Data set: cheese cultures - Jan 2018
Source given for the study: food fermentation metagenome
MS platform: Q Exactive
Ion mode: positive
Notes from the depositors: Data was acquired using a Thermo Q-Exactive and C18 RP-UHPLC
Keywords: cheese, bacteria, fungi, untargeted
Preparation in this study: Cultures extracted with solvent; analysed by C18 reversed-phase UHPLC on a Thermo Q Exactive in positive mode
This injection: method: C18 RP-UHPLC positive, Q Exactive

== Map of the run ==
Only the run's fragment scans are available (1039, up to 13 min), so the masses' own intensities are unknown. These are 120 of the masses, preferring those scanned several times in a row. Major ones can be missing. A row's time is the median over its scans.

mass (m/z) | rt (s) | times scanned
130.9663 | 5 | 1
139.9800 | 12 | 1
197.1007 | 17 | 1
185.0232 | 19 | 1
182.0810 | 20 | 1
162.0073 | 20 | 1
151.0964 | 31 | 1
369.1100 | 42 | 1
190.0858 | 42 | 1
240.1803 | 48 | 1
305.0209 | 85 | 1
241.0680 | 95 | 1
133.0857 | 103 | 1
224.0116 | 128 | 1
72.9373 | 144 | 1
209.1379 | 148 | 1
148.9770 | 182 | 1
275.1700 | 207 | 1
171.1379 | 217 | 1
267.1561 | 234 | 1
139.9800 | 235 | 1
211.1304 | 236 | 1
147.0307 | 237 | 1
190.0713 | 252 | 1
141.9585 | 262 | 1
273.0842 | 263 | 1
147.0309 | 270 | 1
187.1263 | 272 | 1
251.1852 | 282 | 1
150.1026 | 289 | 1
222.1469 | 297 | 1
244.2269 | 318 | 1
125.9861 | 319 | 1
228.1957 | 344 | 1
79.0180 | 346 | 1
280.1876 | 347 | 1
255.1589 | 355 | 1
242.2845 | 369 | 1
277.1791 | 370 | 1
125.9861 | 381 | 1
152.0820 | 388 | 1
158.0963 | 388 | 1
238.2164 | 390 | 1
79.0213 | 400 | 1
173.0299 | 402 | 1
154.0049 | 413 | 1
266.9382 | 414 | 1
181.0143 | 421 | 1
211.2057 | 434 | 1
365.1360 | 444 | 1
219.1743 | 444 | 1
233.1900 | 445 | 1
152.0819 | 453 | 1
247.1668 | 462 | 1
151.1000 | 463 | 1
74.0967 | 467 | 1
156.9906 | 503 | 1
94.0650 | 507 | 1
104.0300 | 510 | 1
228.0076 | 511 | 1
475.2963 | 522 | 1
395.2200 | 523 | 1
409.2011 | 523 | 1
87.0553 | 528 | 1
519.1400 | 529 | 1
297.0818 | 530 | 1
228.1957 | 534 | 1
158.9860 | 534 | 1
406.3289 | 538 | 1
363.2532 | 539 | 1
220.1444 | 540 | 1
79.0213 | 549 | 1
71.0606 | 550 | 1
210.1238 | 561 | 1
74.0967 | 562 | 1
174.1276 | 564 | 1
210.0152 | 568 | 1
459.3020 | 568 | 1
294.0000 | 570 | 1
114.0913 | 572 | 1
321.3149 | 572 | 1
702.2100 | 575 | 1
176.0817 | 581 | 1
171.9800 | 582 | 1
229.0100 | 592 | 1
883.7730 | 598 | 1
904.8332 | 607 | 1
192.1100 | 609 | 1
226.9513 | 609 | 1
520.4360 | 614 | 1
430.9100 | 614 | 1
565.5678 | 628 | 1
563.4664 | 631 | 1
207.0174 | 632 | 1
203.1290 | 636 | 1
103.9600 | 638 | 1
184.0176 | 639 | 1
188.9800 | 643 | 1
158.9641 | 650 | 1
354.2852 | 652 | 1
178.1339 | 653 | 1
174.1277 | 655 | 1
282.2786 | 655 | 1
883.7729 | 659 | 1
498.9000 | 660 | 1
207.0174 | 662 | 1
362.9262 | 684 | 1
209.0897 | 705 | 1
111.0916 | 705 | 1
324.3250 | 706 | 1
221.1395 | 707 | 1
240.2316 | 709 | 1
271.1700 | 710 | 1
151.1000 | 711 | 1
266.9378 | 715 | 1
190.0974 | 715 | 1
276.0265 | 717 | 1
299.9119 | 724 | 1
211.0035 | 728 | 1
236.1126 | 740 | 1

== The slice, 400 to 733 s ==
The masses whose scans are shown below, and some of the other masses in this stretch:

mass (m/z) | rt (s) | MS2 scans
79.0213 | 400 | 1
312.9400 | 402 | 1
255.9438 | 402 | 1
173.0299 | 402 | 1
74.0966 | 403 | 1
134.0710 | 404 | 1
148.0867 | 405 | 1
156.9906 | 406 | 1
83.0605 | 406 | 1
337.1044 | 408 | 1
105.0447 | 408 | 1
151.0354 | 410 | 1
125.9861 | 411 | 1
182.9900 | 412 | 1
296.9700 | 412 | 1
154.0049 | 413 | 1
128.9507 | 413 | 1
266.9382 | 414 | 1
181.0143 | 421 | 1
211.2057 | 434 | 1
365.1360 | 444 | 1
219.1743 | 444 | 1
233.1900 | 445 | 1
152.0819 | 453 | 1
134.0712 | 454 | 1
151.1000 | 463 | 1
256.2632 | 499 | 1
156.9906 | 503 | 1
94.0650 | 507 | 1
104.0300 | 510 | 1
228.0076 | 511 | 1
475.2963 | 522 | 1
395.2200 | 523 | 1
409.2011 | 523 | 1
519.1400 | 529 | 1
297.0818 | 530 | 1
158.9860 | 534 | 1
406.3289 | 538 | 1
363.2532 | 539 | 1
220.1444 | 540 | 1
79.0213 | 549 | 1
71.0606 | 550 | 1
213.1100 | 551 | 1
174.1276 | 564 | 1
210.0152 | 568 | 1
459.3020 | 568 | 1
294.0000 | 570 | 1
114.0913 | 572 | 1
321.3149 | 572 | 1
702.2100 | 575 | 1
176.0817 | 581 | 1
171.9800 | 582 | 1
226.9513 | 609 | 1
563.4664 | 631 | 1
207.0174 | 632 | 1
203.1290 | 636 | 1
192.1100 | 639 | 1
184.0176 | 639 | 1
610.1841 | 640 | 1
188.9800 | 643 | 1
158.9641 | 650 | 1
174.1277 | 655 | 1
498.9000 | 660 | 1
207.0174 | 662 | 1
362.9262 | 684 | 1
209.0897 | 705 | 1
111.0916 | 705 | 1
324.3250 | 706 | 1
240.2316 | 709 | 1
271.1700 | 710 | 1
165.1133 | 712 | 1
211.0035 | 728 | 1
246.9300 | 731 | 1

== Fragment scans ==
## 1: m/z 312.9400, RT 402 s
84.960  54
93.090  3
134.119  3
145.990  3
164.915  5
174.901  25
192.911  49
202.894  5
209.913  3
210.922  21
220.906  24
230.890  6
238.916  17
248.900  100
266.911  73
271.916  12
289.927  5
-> Reads as inorganic or metal-containing ion. Estimated probability 0.80.

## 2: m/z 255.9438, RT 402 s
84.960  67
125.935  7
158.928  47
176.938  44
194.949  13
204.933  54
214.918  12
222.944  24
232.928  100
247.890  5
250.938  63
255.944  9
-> Reads as inorganic or metal-containing ion. Estimated probability 0.80.

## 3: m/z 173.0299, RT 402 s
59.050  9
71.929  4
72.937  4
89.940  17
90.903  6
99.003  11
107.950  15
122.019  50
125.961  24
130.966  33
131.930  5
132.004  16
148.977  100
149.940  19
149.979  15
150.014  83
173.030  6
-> Reads as inorganic or metal-containing ion. Estimated probability 0.80.

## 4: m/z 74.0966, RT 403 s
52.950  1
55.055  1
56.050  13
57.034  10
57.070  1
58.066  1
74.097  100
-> C4H12N+; most likely C4H11N as [M+H]+. No structure assigned.

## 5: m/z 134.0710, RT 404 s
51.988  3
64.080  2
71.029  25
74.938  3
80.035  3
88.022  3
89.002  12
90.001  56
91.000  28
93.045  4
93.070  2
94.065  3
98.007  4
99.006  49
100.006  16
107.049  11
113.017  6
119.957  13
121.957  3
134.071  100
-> Ion formula probably C7H8N3+. Another ion of the same compound would help confirm this. Much of the strong signal is not assigned to this ion.

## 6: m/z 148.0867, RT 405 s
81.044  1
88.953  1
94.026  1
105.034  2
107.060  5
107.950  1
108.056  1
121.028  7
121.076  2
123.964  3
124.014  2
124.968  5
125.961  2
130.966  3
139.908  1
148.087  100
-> Ion formula probably C8H10N3+. This scan alone may not settle the call.

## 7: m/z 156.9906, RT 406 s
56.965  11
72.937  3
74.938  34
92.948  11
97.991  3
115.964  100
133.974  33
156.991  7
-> Reads as inorganic or metal-containing ion. Estimated probability 0.80.

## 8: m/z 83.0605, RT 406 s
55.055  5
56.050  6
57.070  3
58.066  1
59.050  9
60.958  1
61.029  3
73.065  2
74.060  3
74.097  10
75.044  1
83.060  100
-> Ion formula probably C4H7N2+.

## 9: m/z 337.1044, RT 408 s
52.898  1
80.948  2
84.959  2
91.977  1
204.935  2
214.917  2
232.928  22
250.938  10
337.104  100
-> Ion formula probably C18H18NaO5+. This scan alone may not settle the call.

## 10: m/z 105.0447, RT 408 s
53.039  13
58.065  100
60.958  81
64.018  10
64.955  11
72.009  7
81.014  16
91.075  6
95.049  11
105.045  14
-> No formula scored well. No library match.

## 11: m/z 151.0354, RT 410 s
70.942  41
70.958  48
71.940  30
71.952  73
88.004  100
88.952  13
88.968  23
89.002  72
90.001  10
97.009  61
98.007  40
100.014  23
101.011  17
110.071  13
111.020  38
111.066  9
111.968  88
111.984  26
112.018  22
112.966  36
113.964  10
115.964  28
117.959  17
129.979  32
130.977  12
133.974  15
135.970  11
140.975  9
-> No formula scored well. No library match.

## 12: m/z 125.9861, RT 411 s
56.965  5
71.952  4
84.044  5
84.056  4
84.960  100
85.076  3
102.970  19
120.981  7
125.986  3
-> Reads as calcium adduct ion (CaC3H4NO2+). Estimated probability 0.65.

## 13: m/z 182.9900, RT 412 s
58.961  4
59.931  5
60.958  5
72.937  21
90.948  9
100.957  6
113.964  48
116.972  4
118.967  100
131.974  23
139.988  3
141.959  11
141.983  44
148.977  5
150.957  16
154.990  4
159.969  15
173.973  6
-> Reads as inorganic or metal-containing ion. Estimated probability 0.80.

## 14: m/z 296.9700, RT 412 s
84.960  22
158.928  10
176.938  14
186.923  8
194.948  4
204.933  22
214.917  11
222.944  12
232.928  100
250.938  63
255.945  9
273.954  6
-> Reads as inorganic or metal-containing ion. Estimated probability 0.80.

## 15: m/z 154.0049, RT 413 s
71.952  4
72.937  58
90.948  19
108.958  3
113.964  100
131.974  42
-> Reads as inorganic or metal-containing ion. Estimated probability 0.80.

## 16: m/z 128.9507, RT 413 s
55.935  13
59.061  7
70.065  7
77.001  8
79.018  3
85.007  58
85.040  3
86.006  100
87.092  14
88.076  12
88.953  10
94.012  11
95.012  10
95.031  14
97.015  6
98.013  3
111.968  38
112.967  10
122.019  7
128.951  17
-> No formula scored well. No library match.

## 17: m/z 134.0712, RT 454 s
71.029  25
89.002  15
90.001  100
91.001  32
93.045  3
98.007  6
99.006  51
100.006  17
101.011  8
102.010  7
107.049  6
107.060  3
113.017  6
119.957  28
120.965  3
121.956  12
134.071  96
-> Ion formula probably C7H8N3+. Another ion of the same compound would help confirm this. Much of the strong signal is not assigned to this ion.

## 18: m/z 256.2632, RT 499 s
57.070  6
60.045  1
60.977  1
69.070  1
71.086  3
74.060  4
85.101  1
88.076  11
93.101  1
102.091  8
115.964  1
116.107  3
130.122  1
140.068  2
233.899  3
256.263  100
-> [M+H]+ of C16H33NO; probably Palmitamide, CCCCCCCCCCCCCCCC(N)=O or a near isomer. Estimated probability 0.85. Likely class: Fatty Acyls.
Peak assignments: 256.263 C16H34NO+ precursor | 130.122 C7H16NO+ | 116.107 C6H14NO+ | 102.091 C5H12NO+ | 88.076 C4H10NO+ | 85.101 C6H13+ | 74.060 C3H8NO+ | 71.086 C5H11+ | 69.070 C5H9+ | 60.045 C2H6NO+ | 57.070 C4H9+

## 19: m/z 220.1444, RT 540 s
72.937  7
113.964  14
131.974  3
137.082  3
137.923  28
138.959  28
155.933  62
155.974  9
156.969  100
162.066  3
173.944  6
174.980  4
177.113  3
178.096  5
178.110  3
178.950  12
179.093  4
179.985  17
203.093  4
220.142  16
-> Ion formula probably C12H18N3O+. This spectrum alone may not be enough to confirm it. Much of the strong signal is not assigned to this ion.

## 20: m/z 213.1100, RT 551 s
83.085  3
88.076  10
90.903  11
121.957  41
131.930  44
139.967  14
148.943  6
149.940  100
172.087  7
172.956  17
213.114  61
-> Reads as inorganic or metal-containing ion. Estimated probability 0.80.

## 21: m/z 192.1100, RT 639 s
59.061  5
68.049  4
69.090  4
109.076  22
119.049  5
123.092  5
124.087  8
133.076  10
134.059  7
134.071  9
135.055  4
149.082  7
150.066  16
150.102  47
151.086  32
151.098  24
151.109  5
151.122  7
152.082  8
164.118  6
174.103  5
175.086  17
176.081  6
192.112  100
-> No formula scored well. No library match.

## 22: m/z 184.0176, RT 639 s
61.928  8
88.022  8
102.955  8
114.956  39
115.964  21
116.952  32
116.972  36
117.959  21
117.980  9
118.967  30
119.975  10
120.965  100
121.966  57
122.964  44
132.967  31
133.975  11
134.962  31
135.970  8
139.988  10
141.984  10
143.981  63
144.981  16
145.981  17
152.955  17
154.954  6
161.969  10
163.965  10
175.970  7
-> Reads as inorganic or metal-containing ion. Estimated probability 0.80.

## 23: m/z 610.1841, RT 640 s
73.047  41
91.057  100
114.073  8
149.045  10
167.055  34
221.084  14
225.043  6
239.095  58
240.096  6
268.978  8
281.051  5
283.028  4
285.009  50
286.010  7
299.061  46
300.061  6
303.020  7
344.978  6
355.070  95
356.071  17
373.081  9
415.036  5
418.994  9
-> Reads as siloxane background ion. Estimated probability 0.95.

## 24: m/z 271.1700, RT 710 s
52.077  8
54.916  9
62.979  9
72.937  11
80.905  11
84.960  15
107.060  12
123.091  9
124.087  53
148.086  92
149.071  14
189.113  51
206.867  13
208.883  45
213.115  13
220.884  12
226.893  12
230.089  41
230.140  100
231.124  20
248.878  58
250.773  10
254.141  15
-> No formula scored well. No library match.

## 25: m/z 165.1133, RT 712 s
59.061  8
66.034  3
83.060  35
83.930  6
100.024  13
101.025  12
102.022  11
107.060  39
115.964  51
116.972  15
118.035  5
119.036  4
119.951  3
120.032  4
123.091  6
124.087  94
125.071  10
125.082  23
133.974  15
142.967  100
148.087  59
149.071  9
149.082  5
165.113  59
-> Ion formula probably C8H13N4+. Estimated probability 0.80.
Peak assignments: 165.113 C8H13N4+ precursor | 149.082 C7H9N4+ (loss of CH4) | 148.087 C8H10N3+ (loss of NH3) | 125.082 C5H9N4+ (loss of C3H4) | 124.087 C6H10N3+ (loss of C2H3N) | 123.091 C7H11N2+ (loss of CH2N2) | 107.060 C6H7N2+ (loss of C2H6N2) | 83.060 C4H7N2+ (loss of C4H6N2) | 59.061 C2H7N2+

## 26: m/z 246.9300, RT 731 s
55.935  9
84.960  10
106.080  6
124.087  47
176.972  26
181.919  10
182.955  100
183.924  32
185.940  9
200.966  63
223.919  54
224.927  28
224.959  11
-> Reads as inorganic or metal-containing ion. Estimated probability 0.65.

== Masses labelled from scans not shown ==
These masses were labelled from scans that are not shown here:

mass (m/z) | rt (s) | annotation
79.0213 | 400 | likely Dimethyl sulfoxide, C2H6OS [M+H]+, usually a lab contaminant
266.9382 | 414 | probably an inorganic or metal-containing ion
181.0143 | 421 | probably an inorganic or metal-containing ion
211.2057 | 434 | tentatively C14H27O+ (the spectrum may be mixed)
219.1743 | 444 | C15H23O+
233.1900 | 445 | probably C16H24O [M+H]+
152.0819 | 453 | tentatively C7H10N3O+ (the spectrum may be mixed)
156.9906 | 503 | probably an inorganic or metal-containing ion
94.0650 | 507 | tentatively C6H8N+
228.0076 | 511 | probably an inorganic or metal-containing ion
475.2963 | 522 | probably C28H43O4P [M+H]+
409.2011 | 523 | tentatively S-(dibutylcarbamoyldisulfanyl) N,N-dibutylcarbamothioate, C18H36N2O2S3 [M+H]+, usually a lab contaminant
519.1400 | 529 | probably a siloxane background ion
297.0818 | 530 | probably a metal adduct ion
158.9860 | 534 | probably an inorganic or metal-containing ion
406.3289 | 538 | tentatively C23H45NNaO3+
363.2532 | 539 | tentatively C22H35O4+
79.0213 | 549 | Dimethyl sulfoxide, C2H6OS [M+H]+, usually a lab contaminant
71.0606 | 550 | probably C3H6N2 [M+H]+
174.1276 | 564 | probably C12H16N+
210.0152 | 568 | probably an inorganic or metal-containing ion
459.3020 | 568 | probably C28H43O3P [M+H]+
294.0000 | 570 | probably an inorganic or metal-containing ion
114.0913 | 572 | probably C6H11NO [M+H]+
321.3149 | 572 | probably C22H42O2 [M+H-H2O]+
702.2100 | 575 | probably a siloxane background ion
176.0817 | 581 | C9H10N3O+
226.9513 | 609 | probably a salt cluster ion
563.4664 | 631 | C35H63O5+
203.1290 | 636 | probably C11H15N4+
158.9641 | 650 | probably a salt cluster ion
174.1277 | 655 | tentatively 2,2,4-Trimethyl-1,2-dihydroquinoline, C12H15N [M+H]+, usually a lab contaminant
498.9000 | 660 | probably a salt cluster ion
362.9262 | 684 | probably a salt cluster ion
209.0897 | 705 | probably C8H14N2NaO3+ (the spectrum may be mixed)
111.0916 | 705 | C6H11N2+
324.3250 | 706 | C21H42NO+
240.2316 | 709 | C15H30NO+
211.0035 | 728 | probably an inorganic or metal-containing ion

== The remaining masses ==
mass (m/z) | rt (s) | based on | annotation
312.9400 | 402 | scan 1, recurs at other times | probably an inorganic or metal-containing ion (perhaps background, or a peak's tail)
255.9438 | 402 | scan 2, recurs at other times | probably an inorganic or metal-containing ion (perhaps background, or a peak's tail)
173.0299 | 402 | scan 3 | probably an inorganic or metal-containing ion
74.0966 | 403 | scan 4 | probably C4H11N [M+H]+
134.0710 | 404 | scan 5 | tentatively C7H8N3+ (the spectrum may be mixed)
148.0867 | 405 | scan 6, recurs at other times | tentatively C8H10N3+ (perhaps background, or a peak's tail)
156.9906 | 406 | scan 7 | probably an inorganic or metal-containing ion
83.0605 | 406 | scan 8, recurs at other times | tentatively C4H7N2+ (perhaps background, or a peak's tail)
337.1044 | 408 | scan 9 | tentatively C18H18NaO5+
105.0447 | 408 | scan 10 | not assigned
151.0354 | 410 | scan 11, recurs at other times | not assigned (perhaps background, or a peak's tail)
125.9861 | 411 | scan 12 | probably a calcium adduct ion
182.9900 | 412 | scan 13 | probably an inorganic or metal-containing ion
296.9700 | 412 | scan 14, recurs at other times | probably an inorganic or metal-containing ion (perhaps background, or a peak's tail)
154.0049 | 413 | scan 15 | probably an inorganic or metal-containing ion
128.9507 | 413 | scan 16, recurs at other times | not assigned (perhaps background, or a peak's tail)
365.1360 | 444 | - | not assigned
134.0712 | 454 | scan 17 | tentatively C7H8N3+ (the spectrum may be mixed)
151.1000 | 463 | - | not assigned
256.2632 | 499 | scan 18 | likely Palmitamide or an isomer, C16H33NO [M+H]+, usually a lab contaminant
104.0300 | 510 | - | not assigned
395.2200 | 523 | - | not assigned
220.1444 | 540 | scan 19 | tentatively C12H18N3O+ (the spectrum may be mixed)
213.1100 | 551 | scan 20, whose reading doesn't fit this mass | not assigned
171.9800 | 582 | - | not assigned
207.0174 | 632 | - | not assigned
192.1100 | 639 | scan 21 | not assigned
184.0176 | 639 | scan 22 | probably an inorganic or metal-containing ion
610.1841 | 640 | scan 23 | probably a siloxane background ion
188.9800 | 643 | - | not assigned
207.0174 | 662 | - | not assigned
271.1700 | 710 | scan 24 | not assigned
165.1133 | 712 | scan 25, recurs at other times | tentatively C8H13N4+ (perhaps background, or a peak's tail)
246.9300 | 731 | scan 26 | probably an inorganic or metal-containing ion